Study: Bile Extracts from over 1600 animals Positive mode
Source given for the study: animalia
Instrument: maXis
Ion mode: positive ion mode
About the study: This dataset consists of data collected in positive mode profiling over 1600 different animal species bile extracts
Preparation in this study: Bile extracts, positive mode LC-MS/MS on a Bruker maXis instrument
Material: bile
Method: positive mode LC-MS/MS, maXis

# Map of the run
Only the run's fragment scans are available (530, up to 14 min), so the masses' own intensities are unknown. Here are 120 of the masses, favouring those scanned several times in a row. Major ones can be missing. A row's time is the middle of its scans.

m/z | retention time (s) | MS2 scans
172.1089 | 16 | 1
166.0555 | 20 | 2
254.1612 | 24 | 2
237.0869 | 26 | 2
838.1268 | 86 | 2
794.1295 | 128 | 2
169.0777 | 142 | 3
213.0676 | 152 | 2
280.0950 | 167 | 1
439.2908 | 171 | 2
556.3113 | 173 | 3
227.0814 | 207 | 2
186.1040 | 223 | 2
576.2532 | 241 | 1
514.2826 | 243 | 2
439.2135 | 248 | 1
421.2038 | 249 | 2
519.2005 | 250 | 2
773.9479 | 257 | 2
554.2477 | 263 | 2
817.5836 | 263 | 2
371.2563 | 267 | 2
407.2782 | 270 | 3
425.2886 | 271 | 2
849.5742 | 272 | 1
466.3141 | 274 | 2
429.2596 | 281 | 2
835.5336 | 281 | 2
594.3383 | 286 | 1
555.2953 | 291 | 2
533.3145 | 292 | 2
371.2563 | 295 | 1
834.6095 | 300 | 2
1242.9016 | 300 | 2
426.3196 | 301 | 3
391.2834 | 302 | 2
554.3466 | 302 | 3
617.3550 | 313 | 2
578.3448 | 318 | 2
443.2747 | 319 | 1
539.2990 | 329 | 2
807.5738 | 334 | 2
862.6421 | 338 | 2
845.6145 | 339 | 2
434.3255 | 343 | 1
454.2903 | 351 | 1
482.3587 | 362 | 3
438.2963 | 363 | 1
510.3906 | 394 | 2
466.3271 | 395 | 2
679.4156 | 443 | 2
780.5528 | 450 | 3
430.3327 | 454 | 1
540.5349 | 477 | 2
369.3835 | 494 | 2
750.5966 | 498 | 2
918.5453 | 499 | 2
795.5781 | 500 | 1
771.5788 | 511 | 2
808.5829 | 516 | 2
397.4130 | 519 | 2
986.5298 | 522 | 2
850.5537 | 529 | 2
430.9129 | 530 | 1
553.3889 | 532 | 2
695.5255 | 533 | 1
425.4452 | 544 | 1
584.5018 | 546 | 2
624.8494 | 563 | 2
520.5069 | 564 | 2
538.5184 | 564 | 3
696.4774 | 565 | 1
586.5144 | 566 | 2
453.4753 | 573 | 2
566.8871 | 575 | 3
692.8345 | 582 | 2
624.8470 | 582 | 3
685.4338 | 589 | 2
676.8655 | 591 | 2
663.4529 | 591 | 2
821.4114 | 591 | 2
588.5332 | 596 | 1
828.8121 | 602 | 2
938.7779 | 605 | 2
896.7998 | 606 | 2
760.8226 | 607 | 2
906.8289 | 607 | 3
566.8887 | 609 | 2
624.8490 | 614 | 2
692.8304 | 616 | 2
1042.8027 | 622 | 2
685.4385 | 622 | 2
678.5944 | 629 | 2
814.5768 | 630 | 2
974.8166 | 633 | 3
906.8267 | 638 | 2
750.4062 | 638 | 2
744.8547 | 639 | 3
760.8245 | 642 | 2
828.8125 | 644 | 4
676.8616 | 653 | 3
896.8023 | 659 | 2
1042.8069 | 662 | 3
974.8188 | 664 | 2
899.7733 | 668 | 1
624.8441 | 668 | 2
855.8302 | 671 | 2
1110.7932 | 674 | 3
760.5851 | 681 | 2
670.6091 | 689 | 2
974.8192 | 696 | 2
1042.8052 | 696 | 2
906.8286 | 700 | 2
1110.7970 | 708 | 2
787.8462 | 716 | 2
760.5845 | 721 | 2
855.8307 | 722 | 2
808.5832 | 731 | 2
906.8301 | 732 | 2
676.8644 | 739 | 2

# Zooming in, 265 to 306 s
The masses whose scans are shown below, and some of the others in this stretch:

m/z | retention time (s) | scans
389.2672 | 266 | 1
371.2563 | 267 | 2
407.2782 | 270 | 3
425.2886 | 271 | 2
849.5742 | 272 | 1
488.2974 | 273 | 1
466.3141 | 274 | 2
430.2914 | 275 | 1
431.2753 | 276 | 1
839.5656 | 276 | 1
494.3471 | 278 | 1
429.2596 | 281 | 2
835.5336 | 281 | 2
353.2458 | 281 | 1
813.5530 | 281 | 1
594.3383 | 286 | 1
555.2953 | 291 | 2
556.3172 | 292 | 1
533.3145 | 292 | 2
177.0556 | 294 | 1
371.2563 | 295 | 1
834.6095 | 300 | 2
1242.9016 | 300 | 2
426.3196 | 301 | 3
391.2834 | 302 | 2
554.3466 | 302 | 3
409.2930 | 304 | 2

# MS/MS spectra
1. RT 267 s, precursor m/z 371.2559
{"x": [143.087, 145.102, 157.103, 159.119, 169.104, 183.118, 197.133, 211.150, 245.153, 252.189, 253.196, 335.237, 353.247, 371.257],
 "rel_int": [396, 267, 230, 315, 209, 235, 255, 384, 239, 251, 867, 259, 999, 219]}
The ion is C24H35O3+. Estimated probability 1.00.
Peaks:
  143.087 C11H11+
  145.102 C11H13+
  183.118 C14H15+ (loss of C10H20O3)
  197.133 C15H17+ (loss of C9H18O3)
  211.150 C16H19+ (loss of C8H16O3)
  245.153 C16H21O2+ (loss of C8H14O)
  253.196 C19H25+ (loss of C5H10O3)
  335.237 C24H31O+ (loss of 2 H2O)
  353.247 C24H33O2+ (loss of H2O)
  371.257 C24H35O3+ (precursor)

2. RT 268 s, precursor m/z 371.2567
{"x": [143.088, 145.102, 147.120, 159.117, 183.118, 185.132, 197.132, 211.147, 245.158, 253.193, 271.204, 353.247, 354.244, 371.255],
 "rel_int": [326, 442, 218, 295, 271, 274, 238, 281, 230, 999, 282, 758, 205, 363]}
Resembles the [M+H-2H2O]+ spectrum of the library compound (CC(CCC(=O)O)C1C(O)CC2C3C(O)CC4CC(O)CCC4(C)C3CCC21C, m/z 373.2737); the precursor differs by -H2. 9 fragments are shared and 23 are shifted. Ion formula C24H35O3+. Treat the relationship as a lead only.
Peaks:
  145.102 C11H13+
  159.117 C12H15+
  183.118 C14H15+ (loss of C10H20O3)
  185.132 C14H17+ (loss of C10H18O3)
  197.132 C15H17+ (loss of C9H18O3)
  211.147 C16H19+ (loss of C8H16O3)
  253.193 C19H25+ (loss of C5H10O3)
  353.247 C24H33O2+ (loss of H2O)
  371.255 C24H35O3+ (precursor)

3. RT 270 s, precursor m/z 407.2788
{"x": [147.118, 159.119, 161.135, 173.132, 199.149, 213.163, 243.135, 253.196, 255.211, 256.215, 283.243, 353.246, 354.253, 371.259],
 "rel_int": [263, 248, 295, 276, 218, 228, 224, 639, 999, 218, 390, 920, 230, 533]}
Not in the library, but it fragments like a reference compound (CC(C=CC(=O)O)C1CCC2C3C(O)CC4CC(O)CCC4(C)C3CCC12C) offset by +15.9949 = +O. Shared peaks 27, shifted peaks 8. That gives C24H38O5 ([M+H]+). The scaffold is a hypothesis.
Peaks:
  147.118 C11H15+
  173.132 C13H17+
  199.149 C15H19+
  213.163 C16H21+ (loss of C8H18O5)
  255.211 C19H27+ (loss of C5H12O5)
  353.246 C24H33O2+ (loss of 3 H2O)
  371.259 C24H35O3+ (loss of 2 H2O)

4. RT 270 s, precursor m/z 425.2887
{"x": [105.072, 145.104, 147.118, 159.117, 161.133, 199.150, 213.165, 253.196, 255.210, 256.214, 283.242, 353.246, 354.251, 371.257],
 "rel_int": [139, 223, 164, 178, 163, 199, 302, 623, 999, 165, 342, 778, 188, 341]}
Ion C24H41O6+, likely [M+H]+ of C24H40O6; structure open.

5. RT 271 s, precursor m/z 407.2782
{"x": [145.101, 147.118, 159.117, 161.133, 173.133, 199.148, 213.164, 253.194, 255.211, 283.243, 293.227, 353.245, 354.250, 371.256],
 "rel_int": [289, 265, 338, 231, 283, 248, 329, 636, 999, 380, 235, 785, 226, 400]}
Elutes with scan 4, and together they fit one molecule, C24H40O6, as [M+H]+ there and [M+H-H2O]+ here. The ion is then C24H39O5+.
Peaks:
  145.101 C11H13+
  147.118 C11H15+
  159.117 C12H15+
  161.133 C12H17+
  173.133 C13H17+
  199.148 C15H19+
  213.164 C16H21+ (loss of C8H18O5)
  255.211 C19H27+ (loss of C5H12O5)
  293.227 C22H29+
  353.245 C24H33O2+ (loss of 3 H2O)
  371.256 C24H35O3+ (loss of 2 H2O)

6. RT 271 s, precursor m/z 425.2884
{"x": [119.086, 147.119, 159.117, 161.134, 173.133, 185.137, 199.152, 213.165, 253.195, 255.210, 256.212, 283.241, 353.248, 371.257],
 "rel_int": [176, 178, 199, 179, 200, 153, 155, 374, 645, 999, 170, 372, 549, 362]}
Ion C24H41O6+, likely [M+H]+ of C24H40O6; structure open. Estimated probability 0.89.
Peaks:
  119.086 C9H11+
  159.117 C12H15+
  161.134 C12H17+
  173.133 C13H17+
  213.165 C16H21+
  283.241 C21H31+
  353.248 C24H33O2+
  371.257 C24H35O3+ (loss of 3 H2O)

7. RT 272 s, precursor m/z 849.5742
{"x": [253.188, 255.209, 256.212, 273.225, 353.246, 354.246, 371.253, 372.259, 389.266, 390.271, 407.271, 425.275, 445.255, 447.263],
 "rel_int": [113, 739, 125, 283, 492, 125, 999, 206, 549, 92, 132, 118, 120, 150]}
Appears at about the same time as scan 4, and the two masses fit one molecule, C24H40O6, as [M+H]+ there and [2M+H]+ here. That would make the ion C48H81O12+.
Peaks:
  255.209 C19H27+
  353.246 C24H33O2+
  389.266 C24H37O4+
  407.271 C31H35+
  425.275 C20H41O9+
  447.263 C22H39O9+

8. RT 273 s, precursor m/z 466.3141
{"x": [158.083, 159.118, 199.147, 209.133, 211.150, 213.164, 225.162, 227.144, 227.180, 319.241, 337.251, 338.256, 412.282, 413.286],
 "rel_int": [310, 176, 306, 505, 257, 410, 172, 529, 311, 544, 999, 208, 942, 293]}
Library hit: glycocholic acid; C26H43NO6; [M+H]+; CC(CCC(=O)NCC(=O)O)C1CCC2C3C(O)CC4CC(O)CCC4(C)C3CC(O)C12C.
Peaks:
  158.083 C7H12NO3+ (piece *C(C)CCC(=O)NCC(=O)O)
  159.118 C12H15+
  199.147 C15H19+
  209.133 C16H17+
  211.150 C16H19+
  213.164 C16H21+
  225.162 C17H21+
  227.144 C16H19O+
  227.180 C17H23+
  319.241 C24H31+
  337.251 C24H33O+

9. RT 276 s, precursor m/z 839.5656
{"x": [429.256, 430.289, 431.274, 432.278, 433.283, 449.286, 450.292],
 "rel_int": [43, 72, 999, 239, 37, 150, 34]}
The ion is C48H80NaO10+. Estimated probability 1.00.

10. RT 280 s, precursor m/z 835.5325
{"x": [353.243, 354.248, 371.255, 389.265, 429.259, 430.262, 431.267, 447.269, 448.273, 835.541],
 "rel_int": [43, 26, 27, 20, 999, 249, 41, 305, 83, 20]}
The ion is C48H76NaO10+. Estimated probability 0.97.
Peaks:
  353.243 C22H34NaO2+
  835.541 C48H76NaO10+ (precursor)

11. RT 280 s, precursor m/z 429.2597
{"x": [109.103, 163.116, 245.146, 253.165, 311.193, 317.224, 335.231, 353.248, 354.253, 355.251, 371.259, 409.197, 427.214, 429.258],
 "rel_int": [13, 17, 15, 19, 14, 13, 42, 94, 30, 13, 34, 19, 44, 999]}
The ion is C24H38NaO5+.

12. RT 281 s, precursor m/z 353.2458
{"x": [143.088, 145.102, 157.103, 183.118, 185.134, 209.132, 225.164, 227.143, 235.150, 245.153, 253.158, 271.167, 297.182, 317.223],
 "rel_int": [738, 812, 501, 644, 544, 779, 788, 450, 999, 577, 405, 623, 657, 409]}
The ion is C24H33O2+. Estimated probability 1.00.
Peaks:
  145.102 C11H13+
  157.103 C12H13+ (loss of C12H20O2)
  183.118 C14H15+ (loss of C10H18O2)
  185.134 C14H17+ (loss of C10H16O2)
  209.132 C16H17+ (loss of C8H16O2)
  225.164 C17H21+ (loss of C7H12O2)
  227.143 C16H19O+ (loss of C8H14O)
  235.150 C18H19+ (loss of C6H14O2)
  245.153 C16H21O2+ (loss of C8H12)
  253.158 C18H21O+ (loss of C6H12O)
  271.167 C18H23O2+ (loss of C6H10)

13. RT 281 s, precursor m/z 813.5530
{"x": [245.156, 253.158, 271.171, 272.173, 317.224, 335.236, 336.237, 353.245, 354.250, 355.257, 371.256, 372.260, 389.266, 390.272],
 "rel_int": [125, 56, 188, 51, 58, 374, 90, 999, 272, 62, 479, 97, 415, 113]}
The ion is C48H77O10+. Estimated probability 1.00.
Peaks:
  245.156 C16H21O2+
  253.158 C18H21O+
  271.171 C18H23O2+
  317.224 C24H29+
  335.236 C24H31O+
  353.245 C24H33O2+
  371.256 C24H35O3+
  389.266 C24H37O4+

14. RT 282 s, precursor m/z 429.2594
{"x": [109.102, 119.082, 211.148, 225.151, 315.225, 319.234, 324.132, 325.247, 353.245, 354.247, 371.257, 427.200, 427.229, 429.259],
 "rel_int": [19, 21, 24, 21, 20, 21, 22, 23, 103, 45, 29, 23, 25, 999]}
Ion formula probably C24H38NaO5+. Estimated probability 0.54.
Peaks:
  109.102 C8H13+
  211.148 C16H19+
  225.151 C13H21O3+
  325.247 C21H34NaO+ (loss of C3H4O4)
  429.259 C24H38NaO5+ (precursor)

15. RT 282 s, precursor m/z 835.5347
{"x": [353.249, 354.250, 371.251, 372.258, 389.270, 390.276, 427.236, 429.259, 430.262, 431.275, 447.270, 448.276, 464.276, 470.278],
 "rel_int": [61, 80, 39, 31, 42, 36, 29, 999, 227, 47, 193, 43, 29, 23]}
The ion is C48H76NaO10+. Estimated probability 0.97.

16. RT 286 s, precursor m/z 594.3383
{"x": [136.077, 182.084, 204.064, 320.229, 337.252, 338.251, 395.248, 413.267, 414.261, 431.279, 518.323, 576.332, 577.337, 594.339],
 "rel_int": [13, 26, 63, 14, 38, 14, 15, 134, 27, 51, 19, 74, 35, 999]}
Level 3: C33H49NO7 | [M+Na]+ | Tyr-CA or isomer | CC(CCC(=O)NC(Cc1ccc(O)cc1)C(=O)O)C1CCC2C3C(O)CC4CC(O)CCC4(C)C3CC(O)C12C.
Peaks:
  136.077 C8H10NO+
  576.332 C33H47NNaO6+ (loss of H2O)
  594.339 C33H49NNaO7+ (precursor)

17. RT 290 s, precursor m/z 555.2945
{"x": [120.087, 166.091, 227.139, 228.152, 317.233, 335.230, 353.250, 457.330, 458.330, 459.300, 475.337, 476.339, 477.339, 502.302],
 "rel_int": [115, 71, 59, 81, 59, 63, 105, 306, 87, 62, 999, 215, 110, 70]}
Ion C27H48NaO8S+, likely [M+Na]+ of C27H48O8S; structure open. Estimated probability 0.76. Class: Steroids and steroid derivatives.
Peaks:
  227.139 C14H20NaO+
  457.330 C27H46NaO4+ (loss of H2O4S)
  459.300 C24H43O8+ (loss of C3H5NaS)
  475.337 C27H48NaO5+ (loss of SO3)

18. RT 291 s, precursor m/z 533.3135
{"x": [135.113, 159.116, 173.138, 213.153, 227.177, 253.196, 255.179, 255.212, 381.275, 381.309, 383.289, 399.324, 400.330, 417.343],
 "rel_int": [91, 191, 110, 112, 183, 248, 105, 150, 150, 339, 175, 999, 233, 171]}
Appears at about the same time as scan 17, and together they fit one molecule, C27H48O8S, as [M+Na]+ there and [M+H]+ here. So this ion is probably C27H49O8S+.

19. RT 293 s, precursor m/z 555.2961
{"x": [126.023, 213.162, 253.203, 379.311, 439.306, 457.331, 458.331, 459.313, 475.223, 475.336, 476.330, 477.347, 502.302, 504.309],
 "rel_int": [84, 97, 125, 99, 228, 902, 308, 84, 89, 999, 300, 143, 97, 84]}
Ion C27H48NaO8S+, likely [M+Na]+ of C27H48O8S; structure open. Estimated probability 0.76.
Peaks:
  457.331 C27H46NaO4+ (loss of H2O4S)
  475.336 C27H48NaO5+ (loss of SO3)

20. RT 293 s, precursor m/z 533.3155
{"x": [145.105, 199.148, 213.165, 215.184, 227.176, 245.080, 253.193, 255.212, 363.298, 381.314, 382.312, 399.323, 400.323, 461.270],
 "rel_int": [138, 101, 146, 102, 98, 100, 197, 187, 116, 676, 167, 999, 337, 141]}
Elutes with scan 17, and together they fit one molecule, C27H48O8S, as [M+Na]+ there and [M+H]+ here. So this ion is probably C27H49O8S+.

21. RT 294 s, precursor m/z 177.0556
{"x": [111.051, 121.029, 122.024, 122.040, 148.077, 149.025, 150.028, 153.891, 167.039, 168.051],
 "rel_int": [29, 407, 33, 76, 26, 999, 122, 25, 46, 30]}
Tentatively Monoethyl phthalate, CCOC(=O)c1ccccc1C(=O)O (C10H10O4, [M+H-H2O]+). This scan alone may not settle the call. Estimated probability 0.53.
Peaks:
  121.029 C7H5O2+ (loss of C3H4O)
  149.025 C8H5O3+ (loss of C2H4)
Chance of each structure for C10H10O4 [M+H-H2O]+:
  Monoethyl phthalate, CCOC(=O)c1ccccc1C(=O)O: 0.53
  other: 0.47

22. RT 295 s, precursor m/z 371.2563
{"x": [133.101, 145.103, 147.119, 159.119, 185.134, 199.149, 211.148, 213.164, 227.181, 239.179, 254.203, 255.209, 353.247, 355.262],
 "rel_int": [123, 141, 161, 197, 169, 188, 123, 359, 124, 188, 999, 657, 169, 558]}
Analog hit: a known compound | CC(CCC(=O)O)C1C(O)CC2C3C(O)CC4CC(O)CCC4(C)C3CCC21C | [M+H-2H2O]+ | delta -2.0157 | -H2. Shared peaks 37, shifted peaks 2. That gives C24H35O3+.
Peaks:
  133.101 C10H13+
  145.103 C11H13+
  159.119 C12H15+
  185.134 C14H17+ (loss of C10H18O3)
  199.149 C15H19+ (loss of C9H16O3)
  211.148 C16H19+ (loss of C8H16O3)
  213.164 C16H21+ (loss of C8H14O3)
  227.181 C17H23+ (loss of C7H12O3)
  239.179 C18H23+ (loss of C6H12O3)
  255.209 C19H27+ (loss of C5H8O3)
  353.247 C24H33O2+ (loss of H2O)

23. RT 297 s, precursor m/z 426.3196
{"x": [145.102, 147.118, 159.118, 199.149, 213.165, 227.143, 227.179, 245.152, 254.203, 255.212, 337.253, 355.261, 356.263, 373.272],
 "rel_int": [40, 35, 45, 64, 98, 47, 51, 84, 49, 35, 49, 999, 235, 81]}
Formula C24H40O5, ion [M+NH4]+. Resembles cholic acid (CC(CCC(=O)O)C1CCC2C3C(O)CC4CC(O)CCC4(C)C3CC(O)C12C) but not peak for peak; possibly an isomer.
Peaks:
  145.102 C11H13+
  147.118 C11H15+
  159.118 C12H15+
  199.149 C15H19+
  213.165 C16H21+
  227.143 C16H19O+
  227.179 C17H23+
  337.253 C24H33O+
  355.261 C24H35O2+
  373.272 C24H37O3+ (loss of 2 H2O + NH3)

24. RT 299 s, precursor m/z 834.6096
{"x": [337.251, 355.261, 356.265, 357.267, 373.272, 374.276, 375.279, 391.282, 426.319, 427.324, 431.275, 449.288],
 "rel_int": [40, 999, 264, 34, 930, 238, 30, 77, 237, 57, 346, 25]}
Comes out with scan 23, and the two masses fit one molecule, C24H40O5, as [M+NH4]+ there and [2M+NH4]+ here. So this ion is probably C48H84NO10+.
Peaks:
  355.261 C24H35O2+
  373.272 C24H37O3+
  391.282 C24H39O4+
  431.275 C33H35+

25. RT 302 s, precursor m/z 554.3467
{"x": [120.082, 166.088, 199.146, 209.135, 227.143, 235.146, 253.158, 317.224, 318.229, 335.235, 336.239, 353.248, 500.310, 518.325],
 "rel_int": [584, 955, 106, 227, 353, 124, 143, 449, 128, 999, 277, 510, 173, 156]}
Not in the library, but it fragments like Phe-CA (CC(CCC(=O)NC(Cc1ccccc1)C(=O)O)C1CCC2C3C(O)CC4CC(O)CCC4(C)C3CC(O)C12C) offset by -2.0157 = -H2. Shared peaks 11, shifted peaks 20. Formula C33H47NO6, [M+H]+. Most simply two fewer hydrogens (one more ring or double bond), position undetermined. The scaffold is a hypothesis.
Peaks:
  120.082 C8H10N+
  166.088 C9H12NO2+
  199.146 C15H19+
  227.143 C16H19O+
  253.158 C18H21O+
  317.224 C24H29+
  335.235 C24H31O+
  353.248 C24H33O2+

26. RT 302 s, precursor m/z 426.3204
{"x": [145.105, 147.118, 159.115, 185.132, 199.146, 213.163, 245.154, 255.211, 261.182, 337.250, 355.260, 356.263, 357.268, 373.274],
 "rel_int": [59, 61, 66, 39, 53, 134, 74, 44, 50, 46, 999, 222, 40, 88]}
cholic acid, CC(CCC(=O)O)C1CCC2C3C(O)CC4CC(O)CCC4(C)C3CC(O)C12C or a close isomer (C24H40O5, [M+NH4]+). Estimated probability 0.97.
Peaks:
  147.118 C11H15+
  213.163 C16H21+
  337.250 C24H33O+
  355.260 C24H35O2+
  373.274 C24H37O3+ (loss of 2 H2O + NH3)
Chance of each structure for C24H40O5 [M+NH4]+:
  cholic acid, CC(CCC(=O)O)C1CCC2C3C(O)CC4CC(O)CCC4(C)C3CC(O)C12C: 0.44
  Muricholic acid, CC(CCC(=O)O)C1CCC2C3C(O)C(O)C4CC(O)CCC4(C)C3CCC12C: 0.10
  CC(CCC(=O)O)C1C(O)CC2C3C(O)CC4CCCCC4(C)C3CC(O)C21C: 0.07
  CC(CCC(=O)O)C1CC(O)C2C3CCC4CC(O)CCC4(C)C3C(O)CC12C: 0.05
  1,3,12-Trihydroxycholan-24-oic acid, CC(CCC(=O)O)C1CCC2C3CCC4CC(O)CC(O)C4(C)C3CC(O)C12C: 0.04
  other: 0.30

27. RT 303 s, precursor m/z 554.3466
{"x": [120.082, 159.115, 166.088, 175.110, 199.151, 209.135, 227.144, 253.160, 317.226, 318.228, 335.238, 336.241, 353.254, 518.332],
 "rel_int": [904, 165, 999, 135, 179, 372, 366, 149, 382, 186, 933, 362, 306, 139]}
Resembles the [M+H]+ spectrum of Phe-gMCA (CC(CCC(=O)NC(Cc1ccccc1)C(=O)O)C1CCC2C3C(O)C(O)C4CC(O)CCC4(C)C3CCC12C, m/z 556.3633); the precursor differs by -H2. 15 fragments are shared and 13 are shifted. Formula C33H47NO6, [M+H]+. The formula is firmer than the structure.
Peaks:
  120.082 C8H10N+
  166.088 C9H12NO2+
  209.135 C16H17+
  227.144 C16H19O+
  253.160 C18H21O+
  317.226 C24H29+
  335.238 C24H31O+

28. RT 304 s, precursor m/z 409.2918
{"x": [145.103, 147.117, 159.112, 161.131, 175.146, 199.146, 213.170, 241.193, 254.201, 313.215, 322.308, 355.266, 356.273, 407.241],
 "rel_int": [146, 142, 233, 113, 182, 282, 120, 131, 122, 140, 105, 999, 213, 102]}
The ion is C24H41O5+. Estimated probability 0.92. Class: Steroids and steroid derivatives.
Peaks:
  147.117 C11H15+
  161.131 C12H17+
  313.215 C21H29O2+
  355.266 C24H35O2+ (loss of 3 H2O)
Chance of each structure for C24H40O5 [M+H]+:
  cholic acid, CC(CCC(=O)O)C1CCC2C3C(O)CC4CC(O)CCC4(C)C3CC(O)C12C: 0.23
  Muricholic acid, CC(CCC(=O)O)C1CCC2C3C(O)C(O)C4CC(O)CCC4(C)C3CCC12C: 0.08
  Cygnocholic acid, CC(CCC(=O)O)C1CC(O)C2C3C(O)CC4CC(O)CCC4(C)C3CCC12C: 0.03
  3a,7a,14a-(OH)3-5b-cholanic acid, CC(CCC(=O)O)C1CCC2(O)C3C(O)CC4CC(O)CCC4(C)C3CCC12C: 0.03
  other: 0.63

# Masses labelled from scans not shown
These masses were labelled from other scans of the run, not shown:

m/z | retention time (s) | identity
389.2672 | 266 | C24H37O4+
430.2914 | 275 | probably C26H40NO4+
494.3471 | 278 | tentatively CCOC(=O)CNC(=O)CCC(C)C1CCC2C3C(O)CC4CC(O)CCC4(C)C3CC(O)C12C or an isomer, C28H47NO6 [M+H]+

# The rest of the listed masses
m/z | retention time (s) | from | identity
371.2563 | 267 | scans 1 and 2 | C24H35O3+
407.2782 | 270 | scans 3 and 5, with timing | probably [M+H-H2O]+ of the molecule that gives 425.2886 (C24H40O6)
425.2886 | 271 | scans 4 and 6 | probably C24H40O6 [M+H]+
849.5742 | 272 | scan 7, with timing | probably [2M+H]+ of the molecule that gives 425.2886 (C24H40O6)
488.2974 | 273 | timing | probably [M+Na]+ of the molecule that gives 466.3141 (putatively glycocholic acid)
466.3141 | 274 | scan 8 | putatively glycocholic acid, C26H43NO6 [M+H]+
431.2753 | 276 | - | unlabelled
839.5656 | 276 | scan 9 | C48H80NaO10+
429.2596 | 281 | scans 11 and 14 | probably C24H38NaO5+
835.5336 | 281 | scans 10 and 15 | C48H76NaO10+
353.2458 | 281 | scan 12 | C24H33O2+
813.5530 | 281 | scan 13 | C48H77O10+
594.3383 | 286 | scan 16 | tentatively Tyr-CA or an isomer, C33H49NO7 [M+Na]+
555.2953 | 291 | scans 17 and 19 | probably C27H48O8S [M+Na]+
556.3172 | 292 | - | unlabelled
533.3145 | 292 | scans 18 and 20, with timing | probably [M+H]+ of the molecule that gives 555.2953 (C27H48O8S)
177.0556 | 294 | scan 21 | tentatively Monoethyl phthalate, C10H10O4 [M+H-H2O]+, usually a lab contaminant
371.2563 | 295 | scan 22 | C24H35O3+
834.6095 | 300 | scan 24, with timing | probably [2M+NH4]+ of the molecule that gives 426.3196 (cholic acid or an isomer)
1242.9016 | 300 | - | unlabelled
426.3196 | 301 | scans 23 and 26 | cholic acid or an isomer, C24H40O5 [M+NH4]+
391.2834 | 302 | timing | probably [M+H-H2O]+ of the molecule that gives 426.3196 (cholic acid or an isomer)
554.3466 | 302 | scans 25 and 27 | probably C33H47NO6 [M+H]+
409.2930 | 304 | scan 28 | C24H41O5+

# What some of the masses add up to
- At 271 s, 3 masses probably come from one molecule, C24H40O6: 425.2886 [M+H]+, 407.2782 [M+H-H2O]+ and 849.5742 [2M+H]+.
- At 274 s, 2 masses probably come from one molecule, putatively glycocholic acid (C26H43NO6): 466.3141 [M+H]+ and 488.2974 [M+Na]+.
- At 291 s, 2 masses probably come from one molecule, C27H48O8S: 555.2953 [M+Na]+ and 533.3145 [M+H]+.
- At 301 s, 3 masses probably come from one molecule, cholic acid or an isomer (C24H40O5): 426.3196 [M+NH4]+, 391.2834 [M+H-H2O]+ and 834.6095 [2M+NH4]+.